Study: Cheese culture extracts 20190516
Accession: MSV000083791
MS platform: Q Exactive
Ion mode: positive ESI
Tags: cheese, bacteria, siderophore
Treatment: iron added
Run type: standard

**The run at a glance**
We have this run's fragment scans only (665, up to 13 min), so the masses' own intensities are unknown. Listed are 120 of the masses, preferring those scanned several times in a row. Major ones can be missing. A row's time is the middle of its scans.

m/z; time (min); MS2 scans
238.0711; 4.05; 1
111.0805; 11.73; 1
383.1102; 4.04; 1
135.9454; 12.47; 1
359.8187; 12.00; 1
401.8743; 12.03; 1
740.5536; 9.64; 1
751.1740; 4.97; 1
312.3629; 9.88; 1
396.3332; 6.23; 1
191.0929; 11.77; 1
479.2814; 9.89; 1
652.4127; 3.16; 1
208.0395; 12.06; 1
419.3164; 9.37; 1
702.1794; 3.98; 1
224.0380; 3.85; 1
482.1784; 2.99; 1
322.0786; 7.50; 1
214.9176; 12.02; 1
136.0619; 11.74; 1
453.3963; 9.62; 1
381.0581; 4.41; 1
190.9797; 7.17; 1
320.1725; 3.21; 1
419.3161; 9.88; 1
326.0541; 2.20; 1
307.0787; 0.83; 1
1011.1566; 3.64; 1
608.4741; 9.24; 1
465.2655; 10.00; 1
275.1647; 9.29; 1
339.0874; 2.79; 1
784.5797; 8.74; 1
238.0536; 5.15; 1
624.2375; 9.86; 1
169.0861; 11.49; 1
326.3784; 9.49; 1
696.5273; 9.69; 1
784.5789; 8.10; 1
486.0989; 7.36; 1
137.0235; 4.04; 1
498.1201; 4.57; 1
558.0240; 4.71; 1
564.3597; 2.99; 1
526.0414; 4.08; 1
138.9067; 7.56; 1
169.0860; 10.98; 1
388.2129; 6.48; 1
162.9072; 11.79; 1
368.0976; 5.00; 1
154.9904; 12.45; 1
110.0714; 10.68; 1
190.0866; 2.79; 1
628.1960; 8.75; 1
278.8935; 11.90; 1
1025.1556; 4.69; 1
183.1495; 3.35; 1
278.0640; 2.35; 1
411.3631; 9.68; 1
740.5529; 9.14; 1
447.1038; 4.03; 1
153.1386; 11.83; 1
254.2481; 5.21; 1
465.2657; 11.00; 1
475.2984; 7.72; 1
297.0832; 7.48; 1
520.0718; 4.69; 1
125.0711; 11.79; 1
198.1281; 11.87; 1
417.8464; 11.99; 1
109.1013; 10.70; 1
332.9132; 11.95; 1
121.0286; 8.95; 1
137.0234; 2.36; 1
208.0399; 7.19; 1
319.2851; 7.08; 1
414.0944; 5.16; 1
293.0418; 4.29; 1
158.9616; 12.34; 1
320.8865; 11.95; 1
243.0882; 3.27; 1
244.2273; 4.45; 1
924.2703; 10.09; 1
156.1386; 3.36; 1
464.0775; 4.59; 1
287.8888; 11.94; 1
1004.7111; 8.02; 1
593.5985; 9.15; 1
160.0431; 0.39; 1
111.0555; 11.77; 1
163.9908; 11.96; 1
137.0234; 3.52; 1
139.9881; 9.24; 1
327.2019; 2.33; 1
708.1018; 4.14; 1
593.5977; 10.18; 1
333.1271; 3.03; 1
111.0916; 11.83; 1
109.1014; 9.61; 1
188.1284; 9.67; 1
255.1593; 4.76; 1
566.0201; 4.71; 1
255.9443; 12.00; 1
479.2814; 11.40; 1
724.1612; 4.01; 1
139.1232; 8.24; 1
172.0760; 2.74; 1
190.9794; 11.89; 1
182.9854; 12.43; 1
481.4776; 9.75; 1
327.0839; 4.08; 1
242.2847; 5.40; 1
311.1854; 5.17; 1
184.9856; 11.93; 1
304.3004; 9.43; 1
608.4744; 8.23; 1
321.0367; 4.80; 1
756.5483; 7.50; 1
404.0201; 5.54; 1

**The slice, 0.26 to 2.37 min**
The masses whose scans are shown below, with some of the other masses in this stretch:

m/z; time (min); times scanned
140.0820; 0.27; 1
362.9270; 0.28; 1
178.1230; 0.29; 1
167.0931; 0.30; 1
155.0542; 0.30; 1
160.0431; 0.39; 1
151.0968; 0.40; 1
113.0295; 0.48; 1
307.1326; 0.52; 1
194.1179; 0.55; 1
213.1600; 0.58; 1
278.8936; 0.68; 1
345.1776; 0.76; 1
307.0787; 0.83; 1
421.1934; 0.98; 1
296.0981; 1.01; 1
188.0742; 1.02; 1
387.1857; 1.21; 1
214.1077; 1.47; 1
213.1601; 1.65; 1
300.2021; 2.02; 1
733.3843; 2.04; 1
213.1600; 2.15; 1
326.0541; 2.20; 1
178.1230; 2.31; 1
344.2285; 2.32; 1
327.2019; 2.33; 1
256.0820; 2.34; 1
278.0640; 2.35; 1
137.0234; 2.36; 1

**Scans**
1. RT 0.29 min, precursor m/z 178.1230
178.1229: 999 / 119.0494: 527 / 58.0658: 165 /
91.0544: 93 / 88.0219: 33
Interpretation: Ion formula C11H16NO+; adduct and structure open. Class: Benzene and substituted derivatives.
Ranked candidates for C11H16NO [M]+:
0.18 (3-formylphenyl)methyl-trimethylazanium, C[N+](C)(C)Cc1cccc(C=O)c1
0.18 (2-formylphenyl)methyl-trimethylazanium, C[N+](C)(C)Cc1ccccc1C=O
0.16 trimethyl(phenacyl)azanium, C[N+](C)(C)CC(=O)c1ccccc1
0.04 (4-formylphenyl)methyl-trimethylazanium, C[N+](C)(C)Cc1ccc(C=O)cc1
0.44 none of these
Peak formulas, by exact mass:
178.1229 = C11H16NO+ precursor
119.0494 = C8H7O+
91.0544 = C7H7+
58.0658 = C3H8N+

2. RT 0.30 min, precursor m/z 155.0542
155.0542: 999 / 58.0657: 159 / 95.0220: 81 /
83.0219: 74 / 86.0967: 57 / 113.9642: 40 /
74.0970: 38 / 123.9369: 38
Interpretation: Likely formula C3H8N4O2 ([M+Na]+, ion C3H8N4NaO2+).
Ranked candidates for C3H8N4O2 [M+Na]+:
0.19 methylenediurea, NC(=O)NCNC(N)=O
0.17 N-methyl-N-[[methyl(nitroso)amino]methyl]nitrous amide, CN(CN(C)N=O)N=O
0.07 [methyl(nitroso)amino]methylurea, CN(CNC(N)=O)N=O
0.57 none of these
Peak formulas, by exact mass:
155.0542 = C3H8N4NaO2+ precursor
95.0220 = C2H4N2NaO+

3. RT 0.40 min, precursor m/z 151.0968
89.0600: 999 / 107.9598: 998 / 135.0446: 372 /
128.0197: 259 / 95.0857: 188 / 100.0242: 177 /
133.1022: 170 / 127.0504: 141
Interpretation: Low-mass fragments fit 89.0600 C4H9O2+. Commonly read as 89.0600 (polyethylene glycol unit), though other structures fit.

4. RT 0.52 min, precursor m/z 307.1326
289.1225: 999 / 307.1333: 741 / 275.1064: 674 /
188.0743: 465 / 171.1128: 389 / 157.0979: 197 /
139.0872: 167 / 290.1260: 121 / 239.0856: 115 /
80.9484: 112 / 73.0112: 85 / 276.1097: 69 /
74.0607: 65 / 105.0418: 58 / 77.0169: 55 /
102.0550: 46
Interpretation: Likely formula C12H22N2O5S ([M+H]+, ion C12H23N2O5S+). Class: Carboxylic acids and derivatives.
Peak formulas, by exact mass:
307.1333 = C12H23N2O5S+ precursor
289.1225 = C12H21N2O4S+
275.1064 = C11H19N2O4S+
239.0856 = C11H15N2O2S+
188.0743 = C8H14NO2S+
171.1128 = C8H15N2O2+
157.0979 = C7H13N2O2+
139.0872 = C7H11N2O+
102.0550 = C4H8NO2+
74.0607 = C3H8NO+
73.0112 = C3H5S+

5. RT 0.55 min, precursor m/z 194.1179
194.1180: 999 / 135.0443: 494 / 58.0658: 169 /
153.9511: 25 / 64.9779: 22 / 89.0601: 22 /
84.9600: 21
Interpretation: Ion formula C11H16NO2+; adduct and structure open.
Ranked candidates for C11H16NO2 [M]+:
0.32 (4-carboxyphenyl)methyl-trimethylazanium, C[N+](C)(C)Cc1ccc(C(=O)O)cc1
0.05 (3-carboxyphenyl)methyl-trimethylazanium, C[N+](C)(C)Cc1cccc(C(=O)O)c1
0.63 none of these
Peak formulas, by exact mass:
194.1180 = C11H16NO2+ precursor
135.0443 = C8H7O2+
58.0658 = C3H8N+

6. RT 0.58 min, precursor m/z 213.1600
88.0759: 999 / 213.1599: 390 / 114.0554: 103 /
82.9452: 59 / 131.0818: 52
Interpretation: Likely formula C11H20N2O2 ([M+H]+, ion C11H21N2O2+). Class: Oxazinanes.
Ranked candidates for C11H20N2O2 [M+H]+:
0.24 N-cyclohexylmorpholine-4-carboxamide, O=C(NC1CCCCC1)N1CCOCC1
0.76 none of these
Peak formulas, by exact mass:
213.1599 = C11H21N2O2+ precursor
131.0818 = C5H11N2O2+
114.0554 = C5H8NO2+
88.0759 = C4H10NO+

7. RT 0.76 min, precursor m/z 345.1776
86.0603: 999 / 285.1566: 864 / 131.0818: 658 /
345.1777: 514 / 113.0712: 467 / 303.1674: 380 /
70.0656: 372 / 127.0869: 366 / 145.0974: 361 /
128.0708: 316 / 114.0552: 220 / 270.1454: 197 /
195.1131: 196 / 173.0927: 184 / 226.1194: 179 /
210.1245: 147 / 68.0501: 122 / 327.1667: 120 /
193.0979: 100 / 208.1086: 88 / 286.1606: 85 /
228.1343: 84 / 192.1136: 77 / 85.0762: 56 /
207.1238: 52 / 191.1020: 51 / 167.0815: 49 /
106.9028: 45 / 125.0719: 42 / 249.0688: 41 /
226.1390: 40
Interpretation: C14H24N4O6, [M+H]+: Rhodotorulic acid or an isomer (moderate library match). CC(=O)N(O)CCCC1NC(=O)C(CCCN(O)C(C)=O)NC1=O. Class: Organic acids and derivatives > Carboxylic acids and derivatives.
Peak formulas, by exact mass:
345.1777 = C14H25N4O6+ precursor
303.1674 = C12H23N4O5+
285.1566 = C12H21N4O4+
270.1454 = C12H20N3O4+
228.1343 = C10H18N3O3+
226.1194 = C10H16N3O3+
210.1245 = C10H16N3O2+
208.1086 = C10H14N3O2+
195.1131 = C10H15N2O2+
193.0979 = C10H13N2O2+
192.1136 = C10H14N3O+
173.0927 = C7H13N2O3+
167.0815 = C8H11N2O2+
145.0974 = C6H13N2O2+
131.0818 = C5H11N2O2+
128.0708 = C6H10NO2+
127.0869 = C6H11N2O+
125.0719 = C6H9N2O+
114.0552 = C5H8NO2+
113.0712 = C5H9N2O+
86.0603 = C4H8NO+
70.0656 = C4H8N+
68.0501 = C4H6N+

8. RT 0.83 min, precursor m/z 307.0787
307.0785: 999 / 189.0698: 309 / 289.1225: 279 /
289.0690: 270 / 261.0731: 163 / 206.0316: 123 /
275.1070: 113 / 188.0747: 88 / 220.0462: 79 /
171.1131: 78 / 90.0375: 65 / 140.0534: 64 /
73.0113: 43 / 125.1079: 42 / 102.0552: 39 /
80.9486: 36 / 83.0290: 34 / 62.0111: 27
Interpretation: Likely formula C11H18N2O4S2 ([M+H]+, ion C11H19N2O4S2+). Class: Carboxylic acids and derivatives.
Peak formulas, by exact mass:
307.0785 = C11H19N2O4S2+ precursor
289.0690 = C11H17N2O3S2+
275.1070 = C11H19N2O4S+
261.0731 = C10H17N2O2S2+
220.0462 = C8H14NO2S2+
206.0316 = C7H12NO2S2+
189.0698 = C7H13N2O2S+
188.0747 = C8H14NO2S+
171.1131 = C8H15N2O2+
140.0534 = C7H10NS+
125.1079 = C7H13N2+
102.0552 = C4H8NO2+
90.0375 = C3H8NS+
73.0113 = C3H5S+

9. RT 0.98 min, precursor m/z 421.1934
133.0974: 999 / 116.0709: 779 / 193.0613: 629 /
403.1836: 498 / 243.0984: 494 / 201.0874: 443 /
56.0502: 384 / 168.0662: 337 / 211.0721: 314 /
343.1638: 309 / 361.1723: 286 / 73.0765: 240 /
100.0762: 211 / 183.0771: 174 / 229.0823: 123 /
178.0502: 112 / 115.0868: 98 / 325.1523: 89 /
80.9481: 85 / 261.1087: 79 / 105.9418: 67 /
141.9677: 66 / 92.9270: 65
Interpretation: Likely Schizokinen, CC(=O)N(O)CCCNC(=O)CC(O)(CC(=O)NCCCN(O)C(C)=O)C(=O)O (C16H28N4O9, [M+H]+). Class: Fatty Acyls.
Ranked candidates for C16H28N4O9 [M+H]+:
0.89 Schizokinen, CC(=O)N(O)CCCNC(=O)CC(O)(CC(=O)NCCCN(O)C(C)=O)C(=O)O
0.11 none of these
Peak formulas, by exact mass:
403.1836 = C16H27N4O8+
361.1723 = C14H25N4O7+
325.1523 = C14H21N4O5+
261.1087 = C10H17N2O6+ (piece *CC(O)(CC(=O)NCCCN(O)C(C)=O)C(=O)O)
243.0984 = C10H15N2O5+
229.0823 = C9H13N2O5+
211.0721 = C9H11N2O4+
201.0874 = C8H13N2O4+
193.0613 = C9H9N2O3+
183.0771 = C8H11N2O3+
178.0502 = C9H8NO3+
168.0662 = C8H10NO3+
133.0974 = C5H13N2O2+ (piece *NCCCN(O)C(C)=O)
116.0709 = C5H10NO2+ (piece *CCCN(O)C(C)=O)
115.0868 = C5H11N2O+
100.0762 = C5H10NO+
73.0765 = C3H9N2+
56.0502 = C3H6N+

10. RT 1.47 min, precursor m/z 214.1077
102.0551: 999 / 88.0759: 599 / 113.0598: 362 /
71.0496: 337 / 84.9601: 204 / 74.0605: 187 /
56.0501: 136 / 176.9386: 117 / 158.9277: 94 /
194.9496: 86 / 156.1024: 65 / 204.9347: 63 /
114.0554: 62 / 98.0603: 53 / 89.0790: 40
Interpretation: Tentative: 3-oxo-C6-homoserine lactone (C10H15NO4, [M+H]+), O=C(CCC)CC(=O)NC1CCOC1=O, or a close isomer. Class: Organic acids and derivatives > Carboxylic acids and derivatives.
Peak formulas, by exact mass:
156.1024 = C8H14NO2+
113.0598 = C6H9O2+
102.0551 = C4H8NO2+
98.0603 = C5H8NO+
74.0605 = C3H8NO+
71.0496 = C4H7O+
56.0501 = C3H6N+

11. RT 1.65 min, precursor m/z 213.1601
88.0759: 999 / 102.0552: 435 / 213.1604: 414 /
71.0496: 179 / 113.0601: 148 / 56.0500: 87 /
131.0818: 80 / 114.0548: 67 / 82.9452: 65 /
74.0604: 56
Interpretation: Tentative composition C11H21N2O2+.
Peak formulas, by exact mass:
213.1604 = C11H21N2O2+ precursor
131.0818 = C5H11N2O2+
114.0548 = C5H8NO2+
113.0601 = C6H9O2+
102.0552 = C4H8NO2+
88.0759 = C4H10NO+
74.0604 = C3H8NO+
71.0496 = C4H7O+
56.0500 = C3H6N+

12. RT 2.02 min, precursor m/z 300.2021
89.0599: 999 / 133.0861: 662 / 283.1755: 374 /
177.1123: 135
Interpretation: Best structure, with high confidence: Hexaethylene glycol, OCCOCCOCCOCCOCCOCCO (C12H26O7, [M+NH4]+). Class: Organooxygen compounds.
Ranked candidates for C12H26O7 [M+NH4]+:
0.93 Hexaethylene glycol, OCCOCCOCCOCCOCCOCCO
0.07 none of these
Peak formulas, by exact mass:
283.1755 = C12H27O7+
133.0861 = C6H13O3+ (piece *CCOCCOCCO)
89.0599 = C4H9O2+ (piece *CCOCCO)

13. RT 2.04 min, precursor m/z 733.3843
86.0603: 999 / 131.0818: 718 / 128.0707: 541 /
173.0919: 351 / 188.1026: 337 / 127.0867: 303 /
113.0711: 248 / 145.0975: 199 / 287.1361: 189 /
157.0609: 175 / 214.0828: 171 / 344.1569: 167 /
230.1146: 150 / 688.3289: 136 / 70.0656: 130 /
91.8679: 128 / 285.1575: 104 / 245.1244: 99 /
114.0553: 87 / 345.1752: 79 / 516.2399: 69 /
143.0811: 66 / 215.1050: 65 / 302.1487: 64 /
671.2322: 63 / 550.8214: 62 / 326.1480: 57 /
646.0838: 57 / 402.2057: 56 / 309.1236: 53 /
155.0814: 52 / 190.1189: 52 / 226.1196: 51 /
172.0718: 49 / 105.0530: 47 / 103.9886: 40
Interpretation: Likely formula C29H52N10O12 ([M+H]+, ion C29H53N10O12+).
Peak formulas, by exact mass:
688.3289 = C27H46N9O12+
326.1480 = C14H16N9O+
302.1487 = C12H16N9O+
285.1575 = C13H17N8+
245.1244 = C9H17N4O4+
226.1196 = C10H16N3O3+
215.1050 = C10H11N6+
214.0828 = C8H12N3O4+
190.1189 = C7H16N3O3+
188.1026 = C7H14N3O3+
173.0919 = C7H13N2O3+
172.0718 = C6H10N3O3+
157.0609 = C6H9N2O3+
155.0814 = C7H11N2O2+
145.0975 = C6H13N2O2+
143.0811 = C6H11N2O2+
131.0818 = C5H11N2O2+
128.0707 = C6H10NO2+
127.0867 = C6H11N2O+
114.0553 = C5H8NO2+
113.0711 = C5H9N2O+
86.0603 = C4H8NO+
70.0656 = C4H8N+

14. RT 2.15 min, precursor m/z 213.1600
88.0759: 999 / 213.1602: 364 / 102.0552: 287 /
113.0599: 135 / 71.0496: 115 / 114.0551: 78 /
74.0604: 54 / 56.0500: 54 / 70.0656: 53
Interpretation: Ion formula C11H21N2O2+; adduct and structure open.
Peak formulas, by exact mass:
213.1602 = C11H21N2O2+ precursor
114.0551 = C5H8NO2+
113.0599 = C6H9O2+
102.0552 = C4H8NO2+
88.0759 = C4H10NO+
74.0604 = C3H8NO+
71.0496 = C4H7O+
70.0656 = C4H8N+
56.0500 = C3H6N+

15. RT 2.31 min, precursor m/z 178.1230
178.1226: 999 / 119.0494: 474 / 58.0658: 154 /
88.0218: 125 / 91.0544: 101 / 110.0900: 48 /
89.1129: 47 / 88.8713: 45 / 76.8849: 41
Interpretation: Ion formula C11H16NO+; adduct and structure open.
Ranked candidates for C11H16NO [M]+:
0.17 (3-formylphenyl)methyl-trimethylazanium, C[N+](C)(C)Cc1cccc(C=O)c1
0.17 (2-formylphenyl)methyl-trimethylazanium, C[N+](C)(C)Cc1ccccc1C=O
0.16 trimethyl(phenacyl)azanium, C[N+](C)(C)CC(=O)c1ccccc1
0.04 (4-formylphenyl)methyl-trimethylazanium, C[N+](C)(C)Cc1ccc(C=O)cc1
0.46 none of these
Peak formulas, by exact mass:
178.1226 = C11H16NO+ precursor
119.0494 = C8H7O+
91.0544 = C7H7+
58.0658 = C3H8N+

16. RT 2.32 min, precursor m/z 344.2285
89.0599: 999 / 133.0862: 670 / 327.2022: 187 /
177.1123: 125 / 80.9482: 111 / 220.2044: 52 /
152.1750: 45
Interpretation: Best structure, with high confidence: heptaethylene glycol, OCCOCCOCCOCCOCCOCCOCCO (C14H30O8, [M+NH4]+). Class: Organooxygen compounds.
Ranked candidates for C14H30O8 [M+NH4]+:
0.94 heptaethylene glycol, OCCOCCOCCOCCOCCOCCOCCO
0.06 none of these
Peak formulas, by exact mass:
327.2022 = C14H31O8+
177.1123 = C8H17O4+ (piece *CCOCCOCCOCCO)
133.0862 = C6H13O3+ (piece *CCOCCOCCO)
89.0599 = C4H9O2+ (piece *CCOCCO)

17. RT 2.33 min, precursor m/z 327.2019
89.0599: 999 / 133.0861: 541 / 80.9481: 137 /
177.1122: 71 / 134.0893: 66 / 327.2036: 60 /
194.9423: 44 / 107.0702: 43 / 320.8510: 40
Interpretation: Appears at about the same time as scan 16, and the two masses fit one molecule, C14H30O8, as [M+NH4]+ there and [M+H]+ here. Best structure, with high confidence: heptaethylene glycol, OCCOCCOCCOCCOCCOCCOCCO (C14H30O8, [M+H]+). Class: Organooxygen compounds.
Ranked candidates for C14H30O8 [M+H]+:
0.95 heptaethylene glycol, OCCOCCOCCOCCOCCOCCOCCO
0.05 none of these
Peak formulas, by exact mass:
327.2036 = C14H31O8+ precursor
177.1122 = C8H17O4+ (piece *CCOCCOCCOCCO)
133.0861 = C6H13O3+ (piece *CCOCCOCCO)
107.0702 = C4H11O3+ (piece *OCCOCCO)
89.0599 = C4H9O2+ (piece *CCOCCO)

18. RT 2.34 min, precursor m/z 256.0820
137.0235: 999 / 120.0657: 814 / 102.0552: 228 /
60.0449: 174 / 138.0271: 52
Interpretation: [M+H]+ of methyl 2-[(2,3-dihydroxybenzoyl)amino]-3-hydroxypropanoate (C11H13NO6); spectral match. COC(=O)C(CO)N=C(O)c1cccc(O)c1O A positional isomer or stereoisomer could give the same spectrum.
Peak formulas, by exact mass:
137.0235 = C7H5O3+
120.0657 = C4H10NO3+
102.0552 = C4H8NO2+
60.0449 = C2H6NO+

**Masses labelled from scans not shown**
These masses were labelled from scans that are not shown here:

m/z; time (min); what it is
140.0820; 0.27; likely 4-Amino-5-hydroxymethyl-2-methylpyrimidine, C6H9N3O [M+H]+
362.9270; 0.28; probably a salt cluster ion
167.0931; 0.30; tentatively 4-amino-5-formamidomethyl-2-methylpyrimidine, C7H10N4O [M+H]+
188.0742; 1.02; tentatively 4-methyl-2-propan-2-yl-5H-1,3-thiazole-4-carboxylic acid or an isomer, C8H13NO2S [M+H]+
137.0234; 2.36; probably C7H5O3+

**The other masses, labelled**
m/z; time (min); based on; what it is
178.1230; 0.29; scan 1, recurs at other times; C11H16NO+ (perhaps background, or a peak's tail)
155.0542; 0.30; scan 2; probably C3H8N4O2 [M+Na]+
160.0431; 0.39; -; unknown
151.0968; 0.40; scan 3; unknown
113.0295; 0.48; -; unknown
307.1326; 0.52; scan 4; probably C12H22N2O5S [M+H]+
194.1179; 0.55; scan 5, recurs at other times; C11H16NO2+ (perhaps background, or a peak's tail)
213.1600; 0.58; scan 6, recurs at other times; probably C11H20N2O2 [M+H]+ (perhaps background, or a peak's tail)
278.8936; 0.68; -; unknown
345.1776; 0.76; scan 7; tentatively Rhodotorulic acid or an isomer, C14H24N4O6 [M+H]+
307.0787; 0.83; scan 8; probably C11H18N2O4S2 [M+H]+
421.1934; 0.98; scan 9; likely Schizokinen, C16H28N4O9 [M+H]+
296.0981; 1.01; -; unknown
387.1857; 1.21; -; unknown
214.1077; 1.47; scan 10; tentatively 3-oxo-C6-homoserine lactone or an isomer, C10H15NO4 [M+H]+
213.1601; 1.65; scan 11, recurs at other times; tentatively C11H21N2O2+ (perhaps background, or a peak's tail)
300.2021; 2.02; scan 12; Hexaethylene glycol, C12H26O7 [M+NH4]+, usually a lab contaminant
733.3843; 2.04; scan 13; probably C29H52N10O12 [M+H]+
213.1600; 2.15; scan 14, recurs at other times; C11H21N2O2+ (perhaps background, or a peak's tail)
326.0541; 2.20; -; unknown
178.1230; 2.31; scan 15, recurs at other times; C11H16NO+ (perhaps background, or a peak's tail)
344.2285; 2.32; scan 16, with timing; probably [M+NH4]+ of the molecule that gives 327.2019 (heptaethylene glycol), usually a lab contaminant
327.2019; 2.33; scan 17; heptaethylene glycol, C14H30O8 [M+H]+, usually a lab contaminant
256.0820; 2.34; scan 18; putatively methyl 2-[(2,3-dihydroxybenzoyl)amino]-3-hydroxypropanoate, C11H13NO6 [M+H]+
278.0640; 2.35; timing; probably [M+Na]+ of the molecule that gives 256.0820 (C11H13NO6)

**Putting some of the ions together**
- At 2.33 min, 2 masses probably come from one molecule, heptaethylene glycol (C14H30O8), usually a lab contaminant: 327.2019 [M+H]+ and 344.2285 [M+NH4]+.
- At 2.34 min, 2 masses probably come from one molecule, putatively methyl 2-[(2,3-dihydroxybenzoyl)amino]-3-hydroxypropanoate (C11H13NO6): 256.0820 [M+H]+ and 278.0640 [M+Na]+.